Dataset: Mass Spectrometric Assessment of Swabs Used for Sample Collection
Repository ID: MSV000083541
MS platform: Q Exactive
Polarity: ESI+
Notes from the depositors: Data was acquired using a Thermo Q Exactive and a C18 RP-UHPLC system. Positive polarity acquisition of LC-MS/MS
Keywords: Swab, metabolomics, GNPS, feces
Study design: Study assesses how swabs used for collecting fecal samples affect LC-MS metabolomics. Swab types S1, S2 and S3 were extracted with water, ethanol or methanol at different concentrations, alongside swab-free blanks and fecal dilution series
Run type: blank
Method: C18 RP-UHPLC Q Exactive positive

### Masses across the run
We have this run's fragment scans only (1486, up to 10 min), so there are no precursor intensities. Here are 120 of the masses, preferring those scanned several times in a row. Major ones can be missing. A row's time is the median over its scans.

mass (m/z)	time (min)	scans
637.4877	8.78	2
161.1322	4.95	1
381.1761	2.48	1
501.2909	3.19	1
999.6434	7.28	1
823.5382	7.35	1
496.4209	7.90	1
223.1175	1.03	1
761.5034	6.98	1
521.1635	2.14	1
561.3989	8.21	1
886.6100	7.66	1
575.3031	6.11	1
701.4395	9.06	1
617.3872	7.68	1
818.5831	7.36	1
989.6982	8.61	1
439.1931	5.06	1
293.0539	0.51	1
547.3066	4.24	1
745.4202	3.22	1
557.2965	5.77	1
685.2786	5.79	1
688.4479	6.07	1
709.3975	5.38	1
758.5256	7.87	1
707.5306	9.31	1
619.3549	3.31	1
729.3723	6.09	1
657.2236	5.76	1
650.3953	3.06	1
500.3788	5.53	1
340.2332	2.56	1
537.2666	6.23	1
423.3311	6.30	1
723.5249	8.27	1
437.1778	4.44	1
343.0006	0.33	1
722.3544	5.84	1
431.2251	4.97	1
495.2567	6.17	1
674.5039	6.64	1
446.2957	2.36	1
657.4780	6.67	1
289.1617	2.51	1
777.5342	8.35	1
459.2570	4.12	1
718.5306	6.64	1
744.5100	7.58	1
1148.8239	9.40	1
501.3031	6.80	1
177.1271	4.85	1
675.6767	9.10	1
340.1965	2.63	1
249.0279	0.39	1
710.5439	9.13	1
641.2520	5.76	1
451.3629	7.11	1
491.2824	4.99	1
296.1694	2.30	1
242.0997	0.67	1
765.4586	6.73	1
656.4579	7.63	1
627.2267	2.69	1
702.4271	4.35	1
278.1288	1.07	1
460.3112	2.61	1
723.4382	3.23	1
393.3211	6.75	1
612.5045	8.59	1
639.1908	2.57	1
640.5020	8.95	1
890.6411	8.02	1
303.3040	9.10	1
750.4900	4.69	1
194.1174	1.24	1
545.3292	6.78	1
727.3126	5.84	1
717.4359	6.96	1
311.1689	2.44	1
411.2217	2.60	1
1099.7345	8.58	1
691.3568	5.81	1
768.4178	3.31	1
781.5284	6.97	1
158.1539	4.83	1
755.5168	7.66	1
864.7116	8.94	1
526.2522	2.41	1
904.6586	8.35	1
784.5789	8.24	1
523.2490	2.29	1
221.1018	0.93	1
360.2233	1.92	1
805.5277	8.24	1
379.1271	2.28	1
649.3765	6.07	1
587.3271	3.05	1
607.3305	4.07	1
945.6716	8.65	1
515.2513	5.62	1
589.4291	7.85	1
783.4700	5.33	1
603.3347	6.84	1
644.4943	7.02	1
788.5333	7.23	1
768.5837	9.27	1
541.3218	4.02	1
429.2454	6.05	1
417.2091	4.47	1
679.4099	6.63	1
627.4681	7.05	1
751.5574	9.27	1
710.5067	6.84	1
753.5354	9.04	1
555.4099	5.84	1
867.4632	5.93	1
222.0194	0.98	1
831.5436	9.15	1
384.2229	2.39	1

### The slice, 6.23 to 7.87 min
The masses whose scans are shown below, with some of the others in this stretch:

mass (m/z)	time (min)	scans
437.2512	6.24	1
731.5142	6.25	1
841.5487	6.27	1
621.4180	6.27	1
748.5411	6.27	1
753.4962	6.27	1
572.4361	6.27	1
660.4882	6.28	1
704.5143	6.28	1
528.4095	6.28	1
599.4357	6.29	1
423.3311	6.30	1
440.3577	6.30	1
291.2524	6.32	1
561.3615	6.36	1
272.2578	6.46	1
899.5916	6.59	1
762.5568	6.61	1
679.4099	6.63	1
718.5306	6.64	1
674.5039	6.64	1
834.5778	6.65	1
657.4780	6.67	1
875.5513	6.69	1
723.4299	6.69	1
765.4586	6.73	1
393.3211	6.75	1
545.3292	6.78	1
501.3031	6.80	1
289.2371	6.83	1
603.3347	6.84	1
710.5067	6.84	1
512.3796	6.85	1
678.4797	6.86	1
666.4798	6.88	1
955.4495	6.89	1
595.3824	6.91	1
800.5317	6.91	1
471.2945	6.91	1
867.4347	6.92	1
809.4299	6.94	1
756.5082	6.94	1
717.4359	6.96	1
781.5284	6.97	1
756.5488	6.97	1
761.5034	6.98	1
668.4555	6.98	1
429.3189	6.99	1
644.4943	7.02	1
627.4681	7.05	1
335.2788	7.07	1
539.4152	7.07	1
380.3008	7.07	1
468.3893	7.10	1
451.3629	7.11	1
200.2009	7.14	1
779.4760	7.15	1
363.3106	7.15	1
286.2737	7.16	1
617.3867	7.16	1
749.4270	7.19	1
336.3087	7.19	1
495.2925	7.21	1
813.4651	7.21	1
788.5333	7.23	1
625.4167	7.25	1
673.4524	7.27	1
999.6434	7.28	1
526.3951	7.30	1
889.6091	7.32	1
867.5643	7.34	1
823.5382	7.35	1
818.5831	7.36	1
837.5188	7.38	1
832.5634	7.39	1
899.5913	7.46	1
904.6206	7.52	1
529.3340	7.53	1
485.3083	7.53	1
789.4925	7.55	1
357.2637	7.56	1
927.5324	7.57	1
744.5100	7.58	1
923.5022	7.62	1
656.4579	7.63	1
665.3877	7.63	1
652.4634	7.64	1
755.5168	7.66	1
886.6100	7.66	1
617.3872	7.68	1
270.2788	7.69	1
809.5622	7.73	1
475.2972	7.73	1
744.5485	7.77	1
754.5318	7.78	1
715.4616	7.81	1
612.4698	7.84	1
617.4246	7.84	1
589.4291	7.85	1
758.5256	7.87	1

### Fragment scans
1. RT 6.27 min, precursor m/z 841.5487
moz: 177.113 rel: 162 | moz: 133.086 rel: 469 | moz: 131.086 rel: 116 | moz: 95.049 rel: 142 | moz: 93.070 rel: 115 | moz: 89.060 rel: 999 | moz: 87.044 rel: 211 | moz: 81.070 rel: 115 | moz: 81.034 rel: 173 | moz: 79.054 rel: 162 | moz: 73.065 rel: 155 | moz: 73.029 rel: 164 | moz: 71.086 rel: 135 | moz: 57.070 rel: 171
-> Ion C40H82NaO16+, likely [M+Na]+ of C40H82O16; structure open. This ion alone may not settle the call. Confidence 0.74.
Fragment ions:
- 131.086 = C10H11+
- 95.049 = C6H7O+
- 93.070 = C7H9+
- 89.060 = C4H9O2+
- 87.044 = C4H7O2+
- 81.070 = C6H9+
- 81.034 = C5H5O+
- 79.054 = C6H7+
- 73.065 = C4H9O+
- 73.029 = C3H5O2+
- 71.086 = C5H11+
- 57.070 = C4H9+

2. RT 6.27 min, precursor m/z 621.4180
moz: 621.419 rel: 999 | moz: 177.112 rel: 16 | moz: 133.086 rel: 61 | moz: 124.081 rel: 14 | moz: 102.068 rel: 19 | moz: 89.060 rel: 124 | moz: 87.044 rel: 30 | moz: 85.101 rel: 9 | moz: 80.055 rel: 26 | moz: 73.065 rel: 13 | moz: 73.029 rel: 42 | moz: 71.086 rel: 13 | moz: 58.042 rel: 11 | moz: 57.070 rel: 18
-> [M+Na]+ of C30H62O11; a weak lead is CCCCCCCCCCOCCOCCOCCOCCOCCOCCOCCOCCOCCOCCO or something close to it. Confidence 0.67.
Fragment ions:
- 621.419 = C30H62NaO11+ (precursor)
- 89.060 = C4H9O2+
- 87.044 = C4H7O2+
- 85.101 = C6H13+
- 73.065 = C4H9O+
- 73.029 = C3H5O2+
- 71.086 = C5H11+
- 57.070 = C4H9+

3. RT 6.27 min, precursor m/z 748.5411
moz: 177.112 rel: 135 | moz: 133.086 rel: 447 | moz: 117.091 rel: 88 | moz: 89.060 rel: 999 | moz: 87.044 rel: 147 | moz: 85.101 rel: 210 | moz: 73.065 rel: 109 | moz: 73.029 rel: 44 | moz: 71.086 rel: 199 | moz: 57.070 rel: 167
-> [M+NH4]+ of C36H74O14; a weak lead is CCCCCCCCCCOCCOCCOCCOCCOCCOCCOCCOCCOCCOCCOCCOCCOCCO or something close to it. Confidence 0.60. Class: Organooxygen compounds.
Fragment ions:
- 117.091 = C6H13O2+
- 89.060 = C4H9O2+
- 87.044 = C4H7O2+
- 85.101 = C6H13+
- 73.065 = C4H9O+
- 73.029 = C3H5O2+
- 71.086 = C5H11+
- 57.070 = C4H9+

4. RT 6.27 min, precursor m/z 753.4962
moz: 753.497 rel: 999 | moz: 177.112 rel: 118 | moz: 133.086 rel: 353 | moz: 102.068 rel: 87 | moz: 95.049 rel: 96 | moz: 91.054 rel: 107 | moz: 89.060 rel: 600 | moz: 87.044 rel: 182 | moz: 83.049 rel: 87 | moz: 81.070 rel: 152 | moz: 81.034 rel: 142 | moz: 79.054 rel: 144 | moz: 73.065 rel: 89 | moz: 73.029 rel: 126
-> Comes out with scan 3, and the two masses fit one molecule, C36H74O14, as [M+NH4]+ there and [M+Na]+ here. [M+Na]+ of C36H74O14; a weak lead is CCCCCCCCCCOCCOCCOCCOCCOCCOCCOCCOCCOCCOCCOCCOCCOCCO or something close to it. This ion alone may not settle the call. Confidence 0.55.
Fragment ions:
- 753.497 = C36H74NaO14+ (precursor)
- 95.049 = C6H7O+
- 91.054 = C7H7+
- 89.060 = C4H9O2+
- 87.044 = C4H7O2+
- 83.049 = C5H7O+
- 81.070 = C6H9+
- 81.034 = C5H5O+
- 79.054 = C6H7+
- 73.065 = C4H9O+
- 73.029 = C3H5O2+

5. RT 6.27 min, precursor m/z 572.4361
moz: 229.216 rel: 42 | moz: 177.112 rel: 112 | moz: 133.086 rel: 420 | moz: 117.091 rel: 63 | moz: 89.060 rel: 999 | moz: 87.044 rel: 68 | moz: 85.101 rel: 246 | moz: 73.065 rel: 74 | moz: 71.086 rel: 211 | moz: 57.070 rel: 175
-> [M+NH4]+ of C28H58O10; a weak lead is CCCCCCCCCCOCCOCCOCCOCCOCCOCCOCCOCCOCCO or something close to it. Confidence 0.54.
Fragment ions:
- 229.216 = C14H29O2+
- 117.091 = C6H13O2+
- 89.060 = C4H9O2+
- 87.044 = C4H7O2+
- 85.101 = C6H13+
- 73.065 = C4H9O+
- 71.086 = C5H11+
- 57.070 = C4H9+

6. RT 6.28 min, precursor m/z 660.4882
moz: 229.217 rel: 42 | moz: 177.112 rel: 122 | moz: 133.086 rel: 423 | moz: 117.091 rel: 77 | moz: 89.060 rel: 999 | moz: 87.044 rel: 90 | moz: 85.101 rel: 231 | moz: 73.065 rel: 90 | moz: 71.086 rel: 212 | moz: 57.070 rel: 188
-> [M+NH4]+ of C32H66O12; a weak lead is CCCCCCCCCCOCCOCCOCCOCCOCCOCCOCCOCCOCCOCCOCCO or something close to it. Confidence 0.61.
Fragment ions:
- 229.217 = C14H29O2+
- 117.091 = C6H13O2+
- 89.060 = C4H9O2+
- 87.044 = C4H7O2+
- 85.101 = C6H13+
- 73.065 = C4H9O+
- 71.086 = C5H11+
- 57.070 = C4H9+

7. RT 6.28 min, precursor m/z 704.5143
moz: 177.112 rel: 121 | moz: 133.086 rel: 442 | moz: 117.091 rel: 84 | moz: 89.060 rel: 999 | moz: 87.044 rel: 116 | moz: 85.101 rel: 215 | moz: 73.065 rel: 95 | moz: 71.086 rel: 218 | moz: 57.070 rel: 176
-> [M+NH4]+ of C34H70O13; a weak lead is CCCCCCCCCCOCCOCCOCCOCCOCCOCCOCCOCCOCCOCCOCCOCCO or something close to it. Confidence 0.58.
Fragment ions:
- 117.091 = C6H13O2+
- 89.060 = C4H9O2+
- 87.044 = C4H7O2+
- 85.101 = C6H13+
- 73.065 = C4H9O+
- 71.086 = C5H11+
- 57.070 = C4H9+

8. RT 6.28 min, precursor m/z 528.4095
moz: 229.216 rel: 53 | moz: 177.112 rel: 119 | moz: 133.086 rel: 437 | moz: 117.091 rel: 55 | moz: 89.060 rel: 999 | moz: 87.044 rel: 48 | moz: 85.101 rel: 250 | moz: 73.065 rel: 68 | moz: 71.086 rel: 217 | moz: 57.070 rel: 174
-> Likely CCCCCCCCCCOCCOCCOCCOCCOCCOCCOCCOCCO or a close isomer (C26H54O9, [M+NH4]+). Confidence 0.71.
Fragment ions:
- 229.216 = C14H29O2+
- 117.091 = C6H13O2+
- 89.060 = C4H9O2+
- 87.044 = C4H7O2+
- 85.101 = C6H13+
- 73.065 = C4H9O+
- 71.086 = C5H11+
- 57.070 = C4H9+

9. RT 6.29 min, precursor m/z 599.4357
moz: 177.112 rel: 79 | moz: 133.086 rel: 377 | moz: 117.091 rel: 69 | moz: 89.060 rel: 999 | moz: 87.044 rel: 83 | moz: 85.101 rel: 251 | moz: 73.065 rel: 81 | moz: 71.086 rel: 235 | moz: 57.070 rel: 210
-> Appears at about the same time as scan 2, and together they fit one molecule, C30H62O11, as [M+Na]+ there and [M+H]+ here. [M+H]+ of C30H62O11; a weak lead is CCCCCCCCCCOCCOCCOCCOCCOCCOCCOCCOCCOCCOCCO or something close to it. Confidence 0.61.
Fragment ions:
- 117.091 = C6H13O2+
- 89.060 = C4H9O2+
- 87.044 = C4H7O2+
- 85.101 = C6H13+
- 73.065 = C4H9O+
- 71.086 = C5H11+
- 57.070 = C4H9+

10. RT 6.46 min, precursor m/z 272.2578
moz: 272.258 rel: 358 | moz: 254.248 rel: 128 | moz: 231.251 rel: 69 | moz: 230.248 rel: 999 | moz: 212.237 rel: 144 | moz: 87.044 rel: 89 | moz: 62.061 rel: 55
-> [M+H]+ of C16H33NO2; a weak lead is N-dodecyl-N-(2-hydroxyethyl)acetamide, CCCCCCCCCCCCN(CCO)C(C)=O or something close to it. Confidence 0.69.
Fragment ions:
- 272.258 = C16H34NO2+ (precursor)
- 254.248 = C16H32NO+ (H2O lost)
- 230.248 = C14H32NO+ (C2H2O lost)
- 212.237 = C14H30N+ (C2H4O2 lost)
- 87.044 = C4H7O2+
- 62.061 = C2H8NO+

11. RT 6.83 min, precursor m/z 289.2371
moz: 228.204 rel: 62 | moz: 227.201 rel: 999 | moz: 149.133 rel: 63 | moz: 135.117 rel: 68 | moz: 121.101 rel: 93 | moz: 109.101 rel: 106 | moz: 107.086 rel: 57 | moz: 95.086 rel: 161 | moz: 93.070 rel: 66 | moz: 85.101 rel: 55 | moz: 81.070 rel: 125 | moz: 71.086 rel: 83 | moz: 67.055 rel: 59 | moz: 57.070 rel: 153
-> Ion C16H33O4+, likely [M+H]+ of C16H32O4; structure open. Confidence 1.00. Class: Fatty Acyls.
Fragment ions:
- 227.201 = C14H27O2+ (C2H6O2 lost)
- 149.133 = C11H17+
- 135.117 = C10H15+
- 121.101 = C9H13+
- 109.101 = C8H13+
- 107.086 = C8H11+
- 95.086 = C7H11+
- 93.070 = C7H9+
- 85.101 = C6H13+
- 81.070 = C6H9+
- 71.086 = C5H11+
- 67.055 = C5H7+
- 57.070 = C4H9+
Structure candidates for C16H32O4 [M+H]+, most likely first:
- Diethylene glycol monolaurate, CCCCCCCCCCCC(=O)OCCOCCO, p=29%
- none of these, p=71%

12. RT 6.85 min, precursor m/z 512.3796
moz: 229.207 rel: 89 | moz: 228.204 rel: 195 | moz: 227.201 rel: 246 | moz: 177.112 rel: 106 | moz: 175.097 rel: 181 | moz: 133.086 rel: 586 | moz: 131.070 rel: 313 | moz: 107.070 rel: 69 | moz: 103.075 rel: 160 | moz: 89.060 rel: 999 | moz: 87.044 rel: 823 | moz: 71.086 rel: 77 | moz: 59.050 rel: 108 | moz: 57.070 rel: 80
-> Ion C25H54NO9+, likely [M+NH4]+ of C25H50O9; structure open. Confidence 0.88.
Fragment ions:
- 227.201 = C14H27O2+
- 175.097 = C8H15O4+
- 131.070 = C6H11O3+
- 107.070 = C4H11O3+
- 103.075 = C5H11O2+
- 89.060 = C4H9O2+
- 87.044 = C4H7O2+
- 71.086 = C5H11+
- 59.050 = C3H7O+
- 57.070 = C4H9+
Structure candidates for C25H50O9 [M+NH4]+, most likely first:
- CCCCCCCCCCCOCCOCCOCCOCCOCCOCCOCC(=O)O, p=43%
- none of these, p=57%

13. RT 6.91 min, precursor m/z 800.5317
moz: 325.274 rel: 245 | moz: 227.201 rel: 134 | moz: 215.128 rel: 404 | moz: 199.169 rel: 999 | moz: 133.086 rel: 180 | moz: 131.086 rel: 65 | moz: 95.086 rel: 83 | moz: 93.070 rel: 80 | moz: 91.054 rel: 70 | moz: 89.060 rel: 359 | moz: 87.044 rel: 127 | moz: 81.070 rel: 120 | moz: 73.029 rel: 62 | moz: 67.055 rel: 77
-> Ion C39H78NO15+, likely [M+NH4]+ of C39H74O15; structure open. Confidence 0.93. Class: Fatty Acyls.
Fragment ions:
- 325.274 = C20H37O3+
- 227.201 = C14H27O2+
- 215.128 = C11H19O4+
- 199.169 = C12H23O2+
- 131.086 = C10H11+
- 95.086 = C7H11+
- 93.070 = C7H9+
- 91.054 = C7H7+
- 89.060 = C4H9O2+
- 87.044 = C4H7O2+
- 81.070 = C6H9+
- 73.029 = C3H5O2+
- 67.055 = C5H7+
Structure candidates for C39H74O15 [M+NH4]+, most likely first:
- CCCCCCCCCC(=O)OCCOCCOCCOCCOCCOCCOCCOCCOCCOCCOC(=O)CCCCCCCC(=O)O (in silico), p=10%
- none of these, p=90%

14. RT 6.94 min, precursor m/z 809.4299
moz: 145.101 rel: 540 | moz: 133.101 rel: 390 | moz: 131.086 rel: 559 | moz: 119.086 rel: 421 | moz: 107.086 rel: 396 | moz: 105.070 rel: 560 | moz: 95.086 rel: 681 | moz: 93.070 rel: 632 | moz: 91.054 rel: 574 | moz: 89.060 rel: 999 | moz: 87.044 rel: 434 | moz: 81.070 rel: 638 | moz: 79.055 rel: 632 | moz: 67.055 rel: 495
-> Best formula C42H64O15 as [M+H]+; not identified further.
Fragment ions:
- 145.101 = C11H13+
- 131.086 = C10H11+
- 119.086 = C9H11+
- 107.086 = C8H11+
- 105.070 = C8H9+
- 95.086 = C7H11+
- 93.070 = C7H9+
- 91.054 = C7H7+
- 89.060 = C4H9O2+
- 87.044 = C4H7O2+
- 81.070 = C6H9+
- 79.055 = C6H7+
- 67.055 = C5H7+

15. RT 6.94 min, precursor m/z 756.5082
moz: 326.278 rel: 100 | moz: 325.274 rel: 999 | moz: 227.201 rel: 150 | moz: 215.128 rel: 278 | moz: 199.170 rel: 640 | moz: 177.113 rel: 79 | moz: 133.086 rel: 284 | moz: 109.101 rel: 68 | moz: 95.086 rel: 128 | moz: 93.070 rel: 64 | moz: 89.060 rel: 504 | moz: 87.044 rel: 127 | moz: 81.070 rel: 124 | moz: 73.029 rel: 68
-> Ion C37H74NO14+, likely [M+NH4]+ of C37H70O14; structure open. Confidence 0.95.
Fragment ions:
- 325.274 = C20H37O3+
- 227.201 = C14H27O2+
- 215.128 = C11H19O4+
- 199.170 = C12H23O2+
- 109.101 = C8H13+
- 95.086 = C7H11+
- 93.070 = C7H9+
- 89.060 = C4H9O2+
- 87.044 = C4H7O2+
- 81.070 = C6H9+
- 73.029 = C3H5O2+

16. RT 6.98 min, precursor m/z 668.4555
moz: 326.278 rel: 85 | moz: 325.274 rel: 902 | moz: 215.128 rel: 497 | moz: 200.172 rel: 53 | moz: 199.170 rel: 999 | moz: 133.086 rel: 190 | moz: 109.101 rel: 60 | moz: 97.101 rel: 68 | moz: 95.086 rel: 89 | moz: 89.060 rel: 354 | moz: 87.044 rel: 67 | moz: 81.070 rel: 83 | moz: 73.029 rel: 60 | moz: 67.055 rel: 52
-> Ion C33H66NO12+, likely [M+NH4]+ of C33H62O12; structure open. Confidence 0.99.
Fragment ions:
- 325.274 = C20H37O3+
- 215.128 = C11H19O4+
- 199.170 = C12H23O2+
- 109.101 = C8H13+
- 97.101 = C7H13+
- 95.086 = C7H11+
- 89.060 = C4H9O2+
- 87.044 = C4H7O2+
- 81.070 = C6H9+
- 73.029 = C3H5O2+
- 67.055 = C5H7+
Structure candidates for C33H62O12 [M+NH4]+, most likely first:
- CCCCCCCCCC(=O)OCCOCCOCCOCCOCCOCCOCCOC(=O)CCCCCCCC(=O)O (in silico), p=12%
- C#CCOCCOCCOCCOCCOCCOCCOCCOCCOCCOCCOC(=O)CCCCCCCCC, p=4%
- none of these, p=84%

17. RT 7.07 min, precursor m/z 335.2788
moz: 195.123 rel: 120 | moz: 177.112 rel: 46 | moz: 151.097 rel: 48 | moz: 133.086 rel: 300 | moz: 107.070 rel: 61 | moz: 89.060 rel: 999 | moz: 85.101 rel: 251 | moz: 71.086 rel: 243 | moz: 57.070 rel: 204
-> [M+H]+ of C18H38O5; a weak lead is 2-[2-[2-(2-decoxyethoxy)ethoxy]ethoxy]ethanol, CCCCCCCCCCOCCOCCOCCOCCO or something close to it. Confidence 0.70. Class: Organooxygen compounds.
Fragment ions:
- 195.123 = C8H19O5+
- 151.097 = C6H15O4+
- 107.070 = C4H11O3+
- 85.101 = C6H13+
- 71.086 = C5H11+
- 57.070 = C4H9+

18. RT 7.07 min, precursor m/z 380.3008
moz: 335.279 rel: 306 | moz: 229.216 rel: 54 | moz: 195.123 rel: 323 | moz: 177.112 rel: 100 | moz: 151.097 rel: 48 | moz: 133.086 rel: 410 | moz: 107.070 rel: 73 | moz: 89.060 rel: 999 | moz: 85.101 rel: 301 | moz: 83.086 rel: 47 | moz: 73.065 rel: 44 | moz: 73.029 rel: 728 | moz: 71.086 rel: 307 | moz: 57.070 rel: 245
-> Ion C19H42NO6+, likely [M+NH4]+ of C19H38O6; structure open. Confidence 0.97. Class: Carboxylic acids and derivatives.
Fragment ions:
- 335.279 = C18H39O5+ (CH3NO lost)
- 229.216 = C14H29O2+
- 195.123 = C8H19O5+
- 151.097 = C6H15O4+
- 107.070 = C4H11O3+
- 89.060 = C4H9O2+
- 85.101 = C6H13+
- 83.086 = C6H11+
- 73.065 = C4H9O+
- 73.029 = C3H5O2+
- 71.086 = C5H11+
- 57.070 = C4H9+
Structure candidates for C19H38O6 [M+NH4]+, most likely first:
- CCCCCCCCCCOCCOCCOCCOCCOC=O (in silico), p=18%
- none of these, p=82%

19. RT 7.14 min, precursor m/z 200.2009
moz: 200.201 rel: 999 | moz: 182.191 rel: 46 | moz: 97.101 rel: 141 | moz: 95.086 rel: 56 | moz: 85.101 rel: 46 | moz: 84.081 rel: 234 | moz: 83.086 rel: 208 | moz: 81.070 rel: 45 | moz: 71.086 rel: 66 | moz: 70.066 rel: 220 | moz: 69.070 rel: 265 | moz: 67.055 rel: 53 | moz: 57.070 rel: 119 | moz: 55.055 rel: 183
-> Ion C12H26NO+, likely [M+H]+ of C12H25NO; structure open. Confidence 0.87.
Fragment ions:
- 200.201 = C12H26NO+ (precursor)
- 182.191 = C12H24N+ (H2O lost)
- 97.101 = C7H13+
- 95.086 = C7H11+
- 85.101 = C6H13+
- 84.081 = C5H10N+
- 83.086 = C6H11+
- 81.070 = C6H9+
- 71.086 = C5H11+
- 70.066 = C4H8N+
- 69.070 = C5H9+
- 67.055 = C5H7+
- 57.070 = C4H9+
- 55.055 = C4H7+

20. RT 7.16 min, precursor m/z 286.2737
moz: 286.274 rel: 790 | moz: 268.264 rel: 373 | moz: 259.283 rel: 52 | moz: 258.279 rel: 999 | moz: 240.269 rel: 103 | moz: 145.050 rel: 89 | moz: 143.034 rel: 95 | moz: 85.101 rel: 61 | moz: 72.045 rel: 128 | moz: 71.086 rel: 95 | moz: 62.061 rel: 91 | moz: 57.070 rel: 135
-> Ion C17H36NO2+, likely [M+H]+ of C17H35NO2; structure open. Confidence 0.92.
Fragment ions:
- 286.274 = C17H36NO2+ (precursor)
- 268.264 = C17H34NO+ (H2O lost)
- 258.279 = C16H36NO+ (CO lost)
- 240.269 = C16H34N+ (CH2O2 lost)
- 85.101 = C6H13+
- 72.045 = C3H6NO+
- 71.086 = C5H11+
- 62.061 = C2H8NO+
- 57.070 = C4H9+

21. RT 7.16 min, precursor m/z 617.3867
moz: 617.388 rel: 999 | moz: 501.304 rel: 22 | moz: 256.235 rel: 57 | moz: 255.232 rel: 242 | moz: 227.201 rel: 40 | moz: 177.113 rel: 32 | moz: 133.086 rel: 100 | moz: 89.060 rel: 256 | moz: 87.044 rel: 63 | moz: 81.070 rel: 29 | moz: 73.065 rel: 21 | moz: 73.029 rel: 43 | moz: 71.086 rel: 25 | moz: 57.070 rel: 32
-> Ion C30H58NaO11+, likely [M+Na]+ of C30H58O11; structure open. This ion alone may not settle the call. Confidence 0.92.
Fragment ions:
- 617.388 = C30H58NaO11+ (precursor)
- 501.304 = C24H46NaO9+
- 255.232 = C16H31O2+
- 227.201 = C14H27O2+
- 89.060 = C4H9O2+
- 87.044 = C4H7O2+
- 81.070 = C6H9+
- 73.065 = C4H9O+
- 73.029 = C3H5O2+
- 71.086 = C5H11+
- 57.070 = C4H9+

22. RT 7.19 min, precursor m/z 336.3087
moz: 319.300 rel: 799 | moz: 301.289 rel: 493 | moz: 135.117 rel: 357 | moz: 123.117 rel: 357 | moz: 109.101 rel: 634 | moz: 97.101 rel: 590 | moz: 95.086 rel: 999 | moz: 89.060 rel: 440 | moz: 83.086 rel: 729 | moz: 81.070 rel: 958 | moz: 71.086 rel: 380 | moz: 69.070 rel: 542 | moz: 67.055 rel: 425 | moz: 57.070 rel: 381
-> Ion formula probably C18H42NO4+. Confidence 0.77.
Fragment ions:
- 135.117 = C10H15+
- 123.117 = C9H15+
- 109.101 = C8H13+
- 97.101 = C7H13+
- 95.086 = C7H11+
- 83.086 = C6H11+
- 81.070 = C6H9+
- 71.086 = C5H11+
- 69.070 = C5H9+
- 67.055 = C5H7+
- 57.070 = C4H9+

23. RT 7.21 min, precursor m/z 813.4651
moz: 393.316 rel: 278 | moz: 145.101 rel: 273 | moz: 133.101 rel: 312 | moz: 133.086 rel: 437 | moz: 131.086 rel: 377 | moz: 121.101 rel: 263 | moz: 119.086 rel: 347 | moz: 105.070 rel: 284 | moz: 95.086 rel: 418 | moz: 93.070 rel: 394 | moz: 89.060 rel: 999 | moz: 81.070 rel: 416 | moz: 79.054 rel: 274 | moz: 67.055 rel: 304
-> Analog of 3-Ara-28-Glc-Bayogenin (CC1(C)CCC2(C(=O)OC3OC(CO)C(O)C(O)C3O)CCC3(C)C(=CCC4C5(C)CC(O)C(OC6OCC(O)C(O)C6O)C(C)(CO)C5CCC43C)C2C1); mass difference +30.0106, +CH2O. Formula C42H68O15, [M+H]+. Treat the relationship as a lead only.
Fragment ions:
- 145.101 = C11H13+
- 131.086 = C10H11+
- 121.101 = C9H13+
- 119.086 = C9H11+
- 105.070 = C8H9+
- 95.086 = C7H11+
- 93.070 = C7H9+
- 81.070 = C6H9+
- 79.054 = C6H7+
- 67.055 = C5H7+

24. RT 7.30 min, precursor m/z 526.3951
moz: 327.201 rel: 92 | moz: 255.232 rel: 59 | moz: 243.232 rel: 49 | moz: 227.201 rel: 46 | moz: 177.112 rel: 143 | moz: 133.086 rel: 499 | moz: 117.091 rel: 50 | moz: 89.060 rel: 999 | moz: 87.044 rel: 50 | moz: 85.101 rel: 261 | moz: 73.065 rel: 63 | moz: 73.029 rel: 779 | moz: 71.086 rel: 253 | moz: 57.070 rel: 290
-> Ion C26H56NO9+, likely [M+NH4]+ of C26H52O9; structure open. Confidence 0.94. Class: Carboxylic acids and derivatives.
Fragment ions:
- 327.201 = C14H31O8+
- 255.232 = C16H31O2+
- 243.232 = C15H31O2+
- 227.201 = C14H27O2+
- 117.091 = C6H13O2+
- 89.060 = C4H9O2+
- 87.044 = C4H7O2+
- 85.101 = C6H13+
- 73.065 = C4H9O+
- 73.029 = C3H5O2+
- 71.086 = C5H11+
- 57.070 = C4H9+
Structure candidates for C26H52O9 [M+NH4]+, most likely first:
- CCCCCCCCCCCOCCOCCOCCOCCOCCOCCOCCOC=O (in silico), p=9%
- CCCCCCCCCCCC(=O)OCCOCCOCCOCCOCCOCCOCCO, p=6%
- none of these, p=85%

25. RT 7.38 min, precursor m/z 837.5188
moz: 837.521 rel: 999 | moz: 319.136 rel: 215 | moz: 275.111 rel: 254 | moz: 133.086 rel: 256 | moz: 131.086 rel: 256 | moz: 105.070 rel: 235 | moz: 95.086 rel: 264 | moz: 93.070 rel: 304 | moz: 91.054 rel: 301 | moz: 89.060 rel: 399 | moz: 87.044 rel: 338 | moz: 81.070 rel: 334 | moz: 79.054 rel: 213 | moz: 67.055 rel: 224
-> Ion C40H78NaO16+, likely [M+Na]+ of C40H78O16; structure open. This ion alone may not settle the call. Confidence 0.91.
Fragment ions:
- 837.521 = C40H78NaO16+ (precursor)
- 319.136 = C12H24NaO8+
- 275.111 = C10H20NaO7+
- 131.086 = C10H11+
- 105.070 = C8H9+
- 95.086 = C7H11+
- 93.070 = C7H9+
- 91.054 = C7H7+
- 89.060 = C4H9O2+
- 87.044 = C4H7O2+
- 81.070 = C6H9+
- 79.054 = C6H7+
- 67.055 = C5H7+

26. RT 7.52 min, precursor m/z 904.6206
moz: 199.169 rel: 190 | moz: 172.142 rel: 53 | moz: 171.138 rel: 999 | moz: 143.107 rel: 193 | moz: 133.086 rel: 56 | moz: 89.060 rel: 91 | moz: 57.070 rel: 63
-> Ion C44H90NO17+, likely [M+NH4]+ of C44H86O17; structure open. Confidence 0.93.
Fragment ions:
- 199.169 = C12H23O2+
- 171.138 = C10H19O2+
- 143.107 = C8H15O2+
- 89.060 = C4H9O2+
- 57.070 = C4H9+

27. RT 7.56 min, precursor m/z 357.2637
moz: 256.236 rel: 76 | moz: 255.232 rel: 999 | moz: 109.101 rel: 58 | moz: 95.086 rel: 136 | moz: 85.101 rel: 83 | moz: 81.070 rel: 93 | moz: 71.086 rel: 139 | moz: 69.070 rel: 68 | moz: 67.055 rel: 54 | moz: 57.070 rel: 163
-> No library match. Candidate ion formulas, none certain: C20H37O5+ 0.89. If right, neutral C20H36O5, [M+H]+. Under C20H37O5+: fragments: 255.232 C16H31O2+, 109.101 C8H13+, 95.086 C7H11+, 85.101 C6H13+, 81.070 C6H9+, 71.086 C5H11+, 69.070 C5H9+, 67.055 C5H7+, 57.070 C4H9+.

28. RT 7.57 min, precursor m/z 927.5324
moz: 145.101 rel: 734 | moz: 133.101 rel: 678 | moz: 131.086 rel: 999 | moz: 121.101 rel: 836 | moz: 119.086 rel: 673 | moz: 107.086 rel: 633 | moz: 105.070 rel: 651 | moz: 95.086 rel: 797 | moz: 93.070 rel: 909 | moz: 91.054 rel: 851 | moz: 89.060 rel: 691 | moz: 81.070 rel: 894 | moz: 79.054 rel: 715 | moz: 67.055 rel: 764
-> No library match. No confident formula. Fragments with one fitting formula: 145.101 C11H13+, 131.086 C10H11+, 121.101 C9H13+, 119.086 C9H11+, 107.086 C8H11+, 105.070 C8H9+, 95.086 C7H11+, 93.070 C7H9+, 91.054 C7H7+, 89.060 C4H9O2+, 81.070 C6H9+, 79.054 C6H7+, 67.055 C5H7+. Commonly read as 91.054 (benzyl or tropylium), 89.060 (polyethylene glycol unit), though other structures fit.

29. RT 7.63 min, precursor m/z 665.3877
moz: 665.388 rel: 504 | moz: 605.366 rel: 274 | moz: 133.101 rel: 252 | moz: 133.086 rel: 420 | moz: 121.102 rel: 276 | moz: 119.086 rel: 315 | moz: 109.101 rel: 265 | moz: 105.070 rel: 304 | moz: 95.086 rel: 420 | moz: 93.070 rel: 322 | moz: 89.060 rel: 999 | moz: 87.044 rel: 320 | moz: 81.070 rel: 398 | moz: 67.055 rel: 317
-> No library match. No confident formula. Losses from the precursor: C2H4O2 to 605.366. Fragments with one fitting formula: 121.102 C9H13+, 119.086 C9H11+, 109.101 C8H13+, 105.070 C8H9+, 95.086 C7H11+, 93.070 C7H9+, 89.060 C4H9O2+, 87.044 C4H7O2+, 81.070 C6H9+, 67.055 C5H7+. Commonly read as 89.060 (polyethylene glycol unit), though other structures fit.

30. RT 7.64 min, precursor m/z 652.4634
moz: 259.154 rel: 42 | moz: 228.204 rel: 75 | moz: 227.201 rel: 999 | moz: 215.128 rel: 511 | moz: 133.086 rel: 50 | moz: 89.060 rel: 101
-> Ion C33H66NO11+, likely [M+NH4]+ of C33H62O11; structure open. Confidence 0.92. Class: Fatty Acyls.
Fragment ions:
- 259.154 = C13H23O5+
- 227.201 = C14H27O2+
- 215.128 = C11H19O4+
- 89.060 = C4H9O2+
Structure candidates for C33H62O11 [M+NH4]+, most likely first:
- CCCCCCCCCCCC(=O)OCCOCCOCCOCCOCCOCCOC(=O)CCCCCCCC(=O)O (in silico), p=14%
- none of these, p=86%

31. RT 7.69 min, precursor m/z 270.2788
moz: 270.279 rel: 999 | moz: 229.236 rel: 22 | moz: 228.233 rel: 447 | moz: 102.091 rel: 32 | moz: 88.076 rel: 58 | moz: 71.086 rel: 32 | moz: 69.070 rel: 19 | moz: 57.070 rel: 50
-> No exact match. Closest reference: amylamine-C14:0, CCCCCCCCCCCCCC(=O)NCCCCC ([M+H]+ 298.3104), shifted by -28.0313 (-C2H4). That gives C17H35NO ([M+H]+). Suggests C2H4 fewer (chain two carbons shorter).
Fragment ions:
- 270.279 = C17H36NO+ (precursor)
- 228.233 = C14H30NO+ (C3H6 lost)
- 102.091 = C5H12NO+
- 88.076 = C4H10NO+
- 71.086 = C5H11+
- 69.070 = C5H9+
- 57.070 = C4H9+

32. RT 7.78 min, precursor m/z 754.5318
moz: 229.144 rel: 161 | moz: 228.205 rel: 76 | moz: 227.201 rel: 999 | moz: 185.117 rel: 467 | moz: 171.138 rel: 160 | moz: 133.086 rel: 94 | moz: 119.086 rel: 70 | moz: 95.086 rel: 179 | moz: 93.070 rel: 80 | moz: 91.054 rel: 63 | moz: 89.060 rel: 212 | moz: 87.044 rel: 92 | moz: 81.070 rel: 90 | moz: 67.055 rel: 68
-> Ion C38H76NO13+, likely [M+NH4]+ of C38H72O13; structure open. Confidence 0.90.
Fragment ions:
- 229.144 = C12H21O4+
- 227.201 = C14H27O2+
- 185.117 = C10H17O3+
- 171.138 = C10H19O2+
- 119.086 = C9H11+
- 95.086 = C7H11+
- 93.070 = C7H9+
- 91.054 = C7H7+
- 89.060 = C4H9O2+
- 87.044 = C4H7O2+
- 81.070 = C6H9+
- 67.055 = C5H7+
Structure candidates for C38H72O13 [M+NH4]+, most likely first:
- CCCCCCCCCCCC(=O)OCCOCCOCCOCCOCCOCCOCCOCCOC(=O)CCCCCCCCC(=O)O (in silico), p=18%
- none of these, p=82%

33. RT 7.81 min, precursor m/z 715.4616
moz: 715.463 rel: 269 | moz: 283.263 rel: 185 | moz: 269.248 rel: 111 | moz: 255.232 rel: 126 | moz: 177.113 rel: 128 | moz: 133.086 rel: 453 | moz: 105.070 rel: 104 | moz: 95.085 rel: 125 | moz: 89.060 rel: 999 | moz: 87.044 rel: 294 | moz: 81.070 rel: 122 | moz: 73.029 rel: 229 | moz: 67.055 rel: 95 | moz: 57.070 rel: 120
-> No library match. Candidate ion formulas, none certain: C38H67O12+ 0.52. If right, neutral C38H66O12, [M+H]+. Under C38H67O12+: assigned product ions: 283.263 C18H35O2+, 269.248 C17H33O2+, 255.232 C16H31O2+, 105.070 C8H9+, 95.085 C7H11+, 89.060 C4H9O2+, 87.044 C4H7O2+, 81.070 C6H9+, 73.029 C3H5O2+, 67.055 C5H7+, 57.070 C4H9+.

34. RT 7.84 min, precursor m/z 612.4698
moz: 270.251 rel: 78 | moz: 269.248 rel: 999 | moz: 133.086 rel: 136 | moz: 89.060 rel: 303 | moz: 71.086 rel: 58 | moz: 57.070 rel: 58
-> Ion C31H66NO10+, likely [M+NH4]+ of C31H62O10; structure open. Confidence 0.99.
Fragment ions:
- 269.248 = C17H33O2+
- 89.060 = C4H9O2+
- 71.086 = C5H11+
- 57.070 = C4H9+
Structure candidates for C31H62O10 [M+NH4]+, most likely first:
- CCCCCCCCCCCCCCC(=O)OCCOCCOCCOCCOCCOCCOCCOCCO (in silico), p=17%
- CC(C)CCCCCCCCCCCC(=O)OCCOCCOCCOCCOCCOCCOCCOCCO (in silico), p=3%
- none of these, p=80%

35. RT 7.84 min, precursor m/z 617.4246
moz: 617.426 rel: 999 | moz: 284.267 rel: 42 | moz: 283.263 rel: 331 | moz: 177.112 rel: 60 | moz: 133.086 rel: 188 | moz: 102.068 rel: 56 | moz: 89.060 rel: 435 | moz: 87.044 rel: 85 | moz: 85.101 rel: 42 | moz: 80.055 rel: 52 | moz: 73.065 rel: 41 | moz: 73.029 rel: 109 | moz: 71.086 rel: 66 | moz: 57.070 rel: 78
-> Elutes with scan 34, and together they fit one molecule, C31H62O10, as [M+NH4]+ there and [M+Na]+ here. The ion is then C31H62NaO10+.
Fragment ions:
- 617.426 = C31H62NaO10+ (precursor)
- 283.263 = C18H35O2+
- 89.060 = C4H9O2+
- 87.044 = C4H7O2+
- 85.101 = C6H13+
- 73.065 = C4H9O+
- 73.029 = C3H5O2+
- 71.086 = C5H11+
- 57.070 = C4H9+

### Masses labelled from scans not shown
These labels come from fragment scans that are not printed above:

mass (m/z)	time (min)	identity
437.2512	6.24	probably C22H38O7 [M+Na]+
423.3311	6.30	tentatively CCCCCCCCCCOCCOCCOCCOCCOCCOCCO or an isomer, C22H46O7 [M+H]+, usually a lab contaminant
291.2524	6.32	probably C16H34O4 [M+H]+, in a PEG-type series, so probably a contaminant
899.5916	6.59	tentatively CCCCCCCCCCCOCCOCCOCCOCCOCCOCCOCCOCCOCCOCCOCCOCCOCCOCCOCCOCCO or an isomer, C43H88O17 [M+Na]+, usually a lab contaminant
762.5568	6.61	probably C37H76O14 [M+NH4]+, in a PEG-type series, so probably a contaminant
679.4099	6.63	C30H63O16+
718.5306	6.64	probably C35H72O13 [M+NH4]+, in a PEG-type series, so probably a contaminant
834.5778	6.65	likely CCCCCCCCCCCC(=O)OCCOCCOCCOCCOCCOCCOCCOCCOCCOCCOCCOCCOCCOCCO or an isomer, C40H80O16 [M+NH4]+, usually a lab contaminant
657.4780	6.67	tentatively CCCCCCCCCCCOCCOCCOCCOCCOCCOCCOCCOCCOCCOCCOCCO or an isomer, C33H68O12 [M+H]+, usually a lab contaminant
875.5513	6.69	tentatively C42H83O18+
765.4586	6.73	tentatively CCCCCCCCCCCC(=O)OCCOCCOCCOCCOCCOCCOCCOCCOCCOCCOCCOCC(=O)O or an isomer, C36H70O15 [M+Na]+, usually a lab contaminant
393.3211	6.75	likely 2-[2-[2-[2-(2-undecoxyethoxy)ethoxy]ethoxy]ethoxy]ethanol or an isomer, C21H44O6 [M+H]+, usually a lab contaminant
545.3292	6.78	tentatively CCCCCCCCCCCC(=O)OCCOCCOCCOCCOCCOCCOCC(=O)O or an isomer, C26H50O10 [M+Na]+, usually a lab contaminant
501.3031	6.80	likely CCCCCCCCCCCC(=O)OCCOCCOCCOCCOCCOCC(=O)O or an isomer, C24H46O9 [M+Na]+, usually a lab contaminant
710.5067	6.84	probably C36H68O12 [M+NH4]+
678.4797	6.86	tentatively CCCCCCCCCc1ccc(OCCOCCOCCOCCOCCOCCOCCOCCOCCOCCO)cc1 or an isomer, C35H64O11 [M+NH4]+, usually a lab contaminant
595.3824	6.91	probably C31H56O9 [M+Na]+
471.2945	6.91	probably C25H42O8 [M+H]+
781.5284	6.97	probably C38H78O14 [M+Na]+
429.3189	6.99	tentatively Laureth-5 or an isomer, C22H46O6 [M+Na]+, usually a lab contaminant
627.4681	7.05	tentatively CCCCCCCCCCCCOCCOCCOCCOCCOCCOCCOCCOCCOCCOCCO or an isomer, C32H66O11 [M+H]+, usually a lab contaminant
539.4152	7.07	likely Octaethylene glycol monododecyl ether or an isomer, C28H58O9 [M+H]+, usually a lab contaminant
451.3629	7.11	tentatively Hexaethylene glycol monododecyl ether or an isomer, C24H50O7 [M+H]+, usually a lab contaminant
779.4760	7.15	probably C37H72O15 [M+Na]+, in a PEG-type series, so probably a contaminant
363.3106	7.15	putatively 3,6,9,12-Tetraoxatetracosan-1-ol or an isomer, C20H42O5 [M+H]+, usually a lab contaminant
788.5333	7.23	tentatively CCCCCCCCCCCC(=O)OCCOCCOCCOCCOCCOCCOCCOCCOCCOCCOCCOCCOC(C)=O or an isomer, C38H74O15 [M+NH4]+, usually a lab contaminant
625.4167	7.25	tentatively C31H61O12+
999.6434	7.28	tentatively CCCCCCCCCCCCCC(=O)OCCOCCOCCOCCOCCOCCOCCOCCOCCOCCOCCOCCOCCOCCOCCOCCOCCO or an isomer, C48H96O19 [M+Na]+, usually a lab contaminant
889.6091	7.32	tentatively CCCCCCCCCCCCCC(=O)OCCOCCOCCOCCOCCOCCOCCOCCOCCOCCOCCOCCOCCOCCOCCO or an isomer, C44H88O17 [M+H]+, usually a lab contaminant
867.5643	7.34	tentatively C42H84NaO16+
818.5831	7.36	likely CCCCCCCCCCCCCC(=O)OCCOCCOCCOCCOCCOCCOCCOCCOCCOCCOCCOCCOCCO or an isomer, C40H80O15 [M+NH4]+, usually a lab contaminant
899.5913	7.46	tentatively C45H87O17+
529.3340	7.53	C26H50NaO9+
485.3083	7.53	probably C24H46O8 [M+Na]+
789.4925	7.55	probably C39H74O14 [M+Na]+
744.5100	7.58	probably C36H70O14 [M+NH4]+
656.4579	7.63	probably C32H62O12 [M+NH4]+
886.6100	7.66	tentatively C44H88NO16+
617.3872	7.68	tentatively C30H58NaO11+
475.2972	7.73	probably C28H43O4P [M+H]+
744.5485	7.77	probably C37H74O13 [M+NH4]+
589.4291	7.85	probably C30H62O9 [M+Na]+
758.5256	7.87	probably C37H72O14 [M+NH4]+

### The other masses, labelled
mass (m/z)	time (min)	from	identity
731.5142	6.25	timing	probably [M+H]+ of the molecule that gives 748.5411 (C36H74O14), usually a lab contaminant
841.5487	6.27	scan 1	probably C40H82O16 [M+Na]+
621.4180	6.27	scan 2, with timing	probably [M+Na]+ of the molecule that gives 599.4357 (tentatively CCCCCCCCCCOCCOCCOCCOCCOCCOCCOCCOCCOCCOCCO or an isomer), usually a lab contaminant
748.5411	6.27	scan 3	tentatively CCCCCCCCCCOCCOCCOCCOCCOCCOCCOCCOCCOCCOCCOCCOCCOCCO or an isomer, C36H74O14 [M+NH4]+, usually a lab contaminant
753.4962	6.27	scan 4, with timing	probably [M+Na]+ of the molecule that gives 748.5411 (C36H74O14), usually a lab contaminant
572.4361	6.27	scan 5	tentatively CCCCCCCCCCOCCOCCOCCOCCOCCOCCOCCOCCOCCO or an isomer, C28H58O10 [M+NH4]+, usually a lab contaminant
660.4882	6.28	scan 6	tentatively CCCCCCCCCCOCCOCCOCCOCCOCCOCCOCCOCCOCCOCCOCCO or an isomer, C32H66O12 [M+NH4]+, usually a lab contaminant
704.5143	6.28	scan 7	tentatively CCCCCCCCCCOCCOCCOCCOCCOCCOCCOCCOCCOCCOCCOCCOCCO or an isomer, C34H70O13 [M+NH4]+, usually a lab contaminant
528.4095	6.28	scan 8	likely CCCCCCCCCCOCCOCCOCCOCCOCCOCCOCCOCCO or an isomer, C26H54O9 [M+NH4]+, usually a lab contaminant
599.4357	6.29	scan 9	tentatively CCCCCCCCCCOCCOCCOCCOCCOCCOCCOCCOCCOCCOCCO or an isomer, C30H62O11 [M+H]+, usually a lab contaminant
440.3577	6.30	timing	probably [M+NH4]+ of the molecule that gives 423.3311 (tentatively CCCCCCCCCCOCCOCCOCCOCCOCCOCCO or an isomer), usually a lab contaminant
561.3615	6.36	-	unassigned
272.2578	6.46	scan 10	tentatively N-dodecyl-N-(2-hydroxyethyl)acetamide or an isomer, C16H33NO2 [M+H]+, usually a lab contaminant
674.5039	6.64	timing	probably [M+NH4]+ of the molecule that gives 657.4780 (C33H68O12), usually a lab contaminant
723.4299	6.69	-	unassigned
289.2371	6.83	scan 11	probably C16H32O4 [M+H]+
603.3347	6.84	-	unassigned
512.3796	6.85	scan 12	probably C25H50O9 [M+NH4]+, in a PEG-type series, so probably a contaminant
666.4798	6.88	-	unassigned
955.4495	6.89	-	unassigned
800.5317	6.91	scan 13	probably C39H74O15 [M+NH4]+
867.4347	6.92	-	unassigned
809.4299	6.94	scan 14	probably C42H64O15 [M+H]+
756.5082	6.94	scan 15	probably C37H70O14 [M+NH4]+
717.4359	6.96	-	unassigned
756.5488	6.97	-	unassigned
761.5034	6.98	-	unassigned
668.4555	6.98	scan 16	probably C33H62O12 [M+NH4]+
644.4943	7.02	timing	probably [M+NH4]+ of the molecule that gives 627.4681 (tentatively CCCCCCCCCCCCOCCOCCOCCOCCOCCOCCOCCOCCOCCOCCO or an isomer), usually a lab contaminant
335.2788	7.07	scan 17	tentatively 2-[2-[2-(2-decoxyethoxy)ethoxy]ethoxy]ethanol or an isomer, C18H38O5 [M+H]+, usually a lab contaminant
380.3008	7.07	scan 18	probably C19H38O6 [M+NH4]+, in a PEG-type series, so probably a contaminant
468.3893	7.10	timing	probably [M+NH4]+ of the molecule that gives 451.3629 (tentatively Hexaethylene glycol monododecyl ether or an isomer), usually a lab contaminant
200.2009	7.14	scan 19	probably C12H25NO [M+H]+
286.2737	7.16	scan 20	probably C17H35NO2 [M+H]+
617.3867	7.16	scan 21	probably C30H58O11 [M+Na]+, in a PEG-type series, so probably a contaminant
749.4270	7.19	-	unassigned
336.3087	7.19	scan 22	tentatively C18H42NO4+
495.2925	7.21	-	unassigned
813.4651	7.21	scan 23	probably C42H68O15 [M+H]+
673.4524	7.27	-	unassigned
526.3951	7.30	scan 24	probably C26H52O9 [M+NH4]+
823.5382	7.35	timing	probably [M+Na]+ of the molecule that gives 818.5831 (C40H80O15), usually a lab contaminant
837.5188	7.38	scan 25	probably C40H78O16 [M+Na]+, in a PEG-type series, so probably a contaminant
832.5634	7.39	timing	probably [M+NH4]+ of the molecule that gives 837.5188 (C40H78O16), in a PEG-type series, so probably a contaminant
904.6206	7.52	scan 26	probably C44H86O17 [M+NH4]+
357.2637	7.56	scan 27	unassigned
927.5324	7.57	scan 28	unassigned
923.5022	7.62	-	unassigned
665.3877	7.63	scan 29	unassigned
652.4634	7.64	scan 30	probably C33H62O11 [M+NH4]+
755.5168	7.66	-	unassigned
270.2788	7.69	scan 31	probably C17H35NO [M+H]+
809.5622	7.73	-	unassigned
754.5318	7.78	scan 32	probably C38H72O13 [M+NH4]+
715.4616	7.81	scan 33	unassigned
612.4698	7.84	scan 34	probably C31H62O10 [M+NH4]+
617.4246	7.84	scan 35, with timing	probably [M+Na]+ of the molecule that gives 612.4698 (C31H62O10)

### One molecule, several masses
- At 6.27 min, 3 masses probably come from one molecule, tentatively CCCCCCCCCCOCCOCCOCCOCCOCCOCCOCCOCCOCCOCCOCCOCCOCCO or an isomer (C36H74O14), usually a lab contaminant: 748.5411 [M+NH4]+, 731.5142 [M+H]+ and 753.4962 [M+Na]+.
- At 6.29 min, 2 masses probably come from one molecule, tentatively CCCCCCCCCCOCCOCCOCCOCCOCCOCCOCCOCCOCCOCCO or an isomer (C30H62O11), usually a lab contaminant: 599.4357 [M+H]+ and 621.4180 [M+Na]+.
- At 6.30 min, 2 masses probably come from one molecule, tentatively CCCCCCCCCCOCCOCCOCCOCCOCCOCCO or an isomer (C22H46O7), usually a lab contaminant: 423.3311 [M+H]+ and 440.3577 [M+NH4]+.
- At 6.67 min, 2 masses probably come from one molecule, tentatively CCCCCCCCCCCOCCOCCOCCOCCOCCOCCOCCOCCOCCOCCOCCO or an isomer (C33H68O12), usually a lab contaminant: 657.4780 [M+H]+ and 674.5039 [M+NH4]+.
- At 7.05 min, 2 masses probably come from one molecule, tentatively CCCCCCCCCCCCOCCOCCOCCOCCOCCOCCOCCOCCOCCOCCO or an isomer (C32H66O11), usually a lab contaminant: 627.4681 [M+H]+ and 644.4943 [M+NH4]+.
- At 7.11 min, 2 masses probably come from one molecule, tentatively Hexaethylene glycol monododecyl ether or an isomer (C24H50O7), usually a lab contaminant: 451.3629 [M+H]+ and 468.3893 [M+NH4]+.
- At 7.36 min, 2 masses probably come from one molecule, likely CCCCCCCCCCCCCC(=O)OCCOCCOCCOCCOCCOCCOCCOCCOCCOCCOCCOCCOCCO or an isomer (C40H80O15), usually a lab contaminant: 818.5831 [M+NH4]+ and 823.5382 [M+Na]+.
- At 7.38 min, 2 masses probably come from one molecule, C40H78O16, in a PEG-type series, so probably a contaminant: 837.5188 [M+Na]+ and 832.5634 [M+NH4]+.
- At 7.84 min, 2 masses probably come from one molecule, C31H62O10: 612.4698 [M+NH4]+ and 617.4246 [M+Na]+.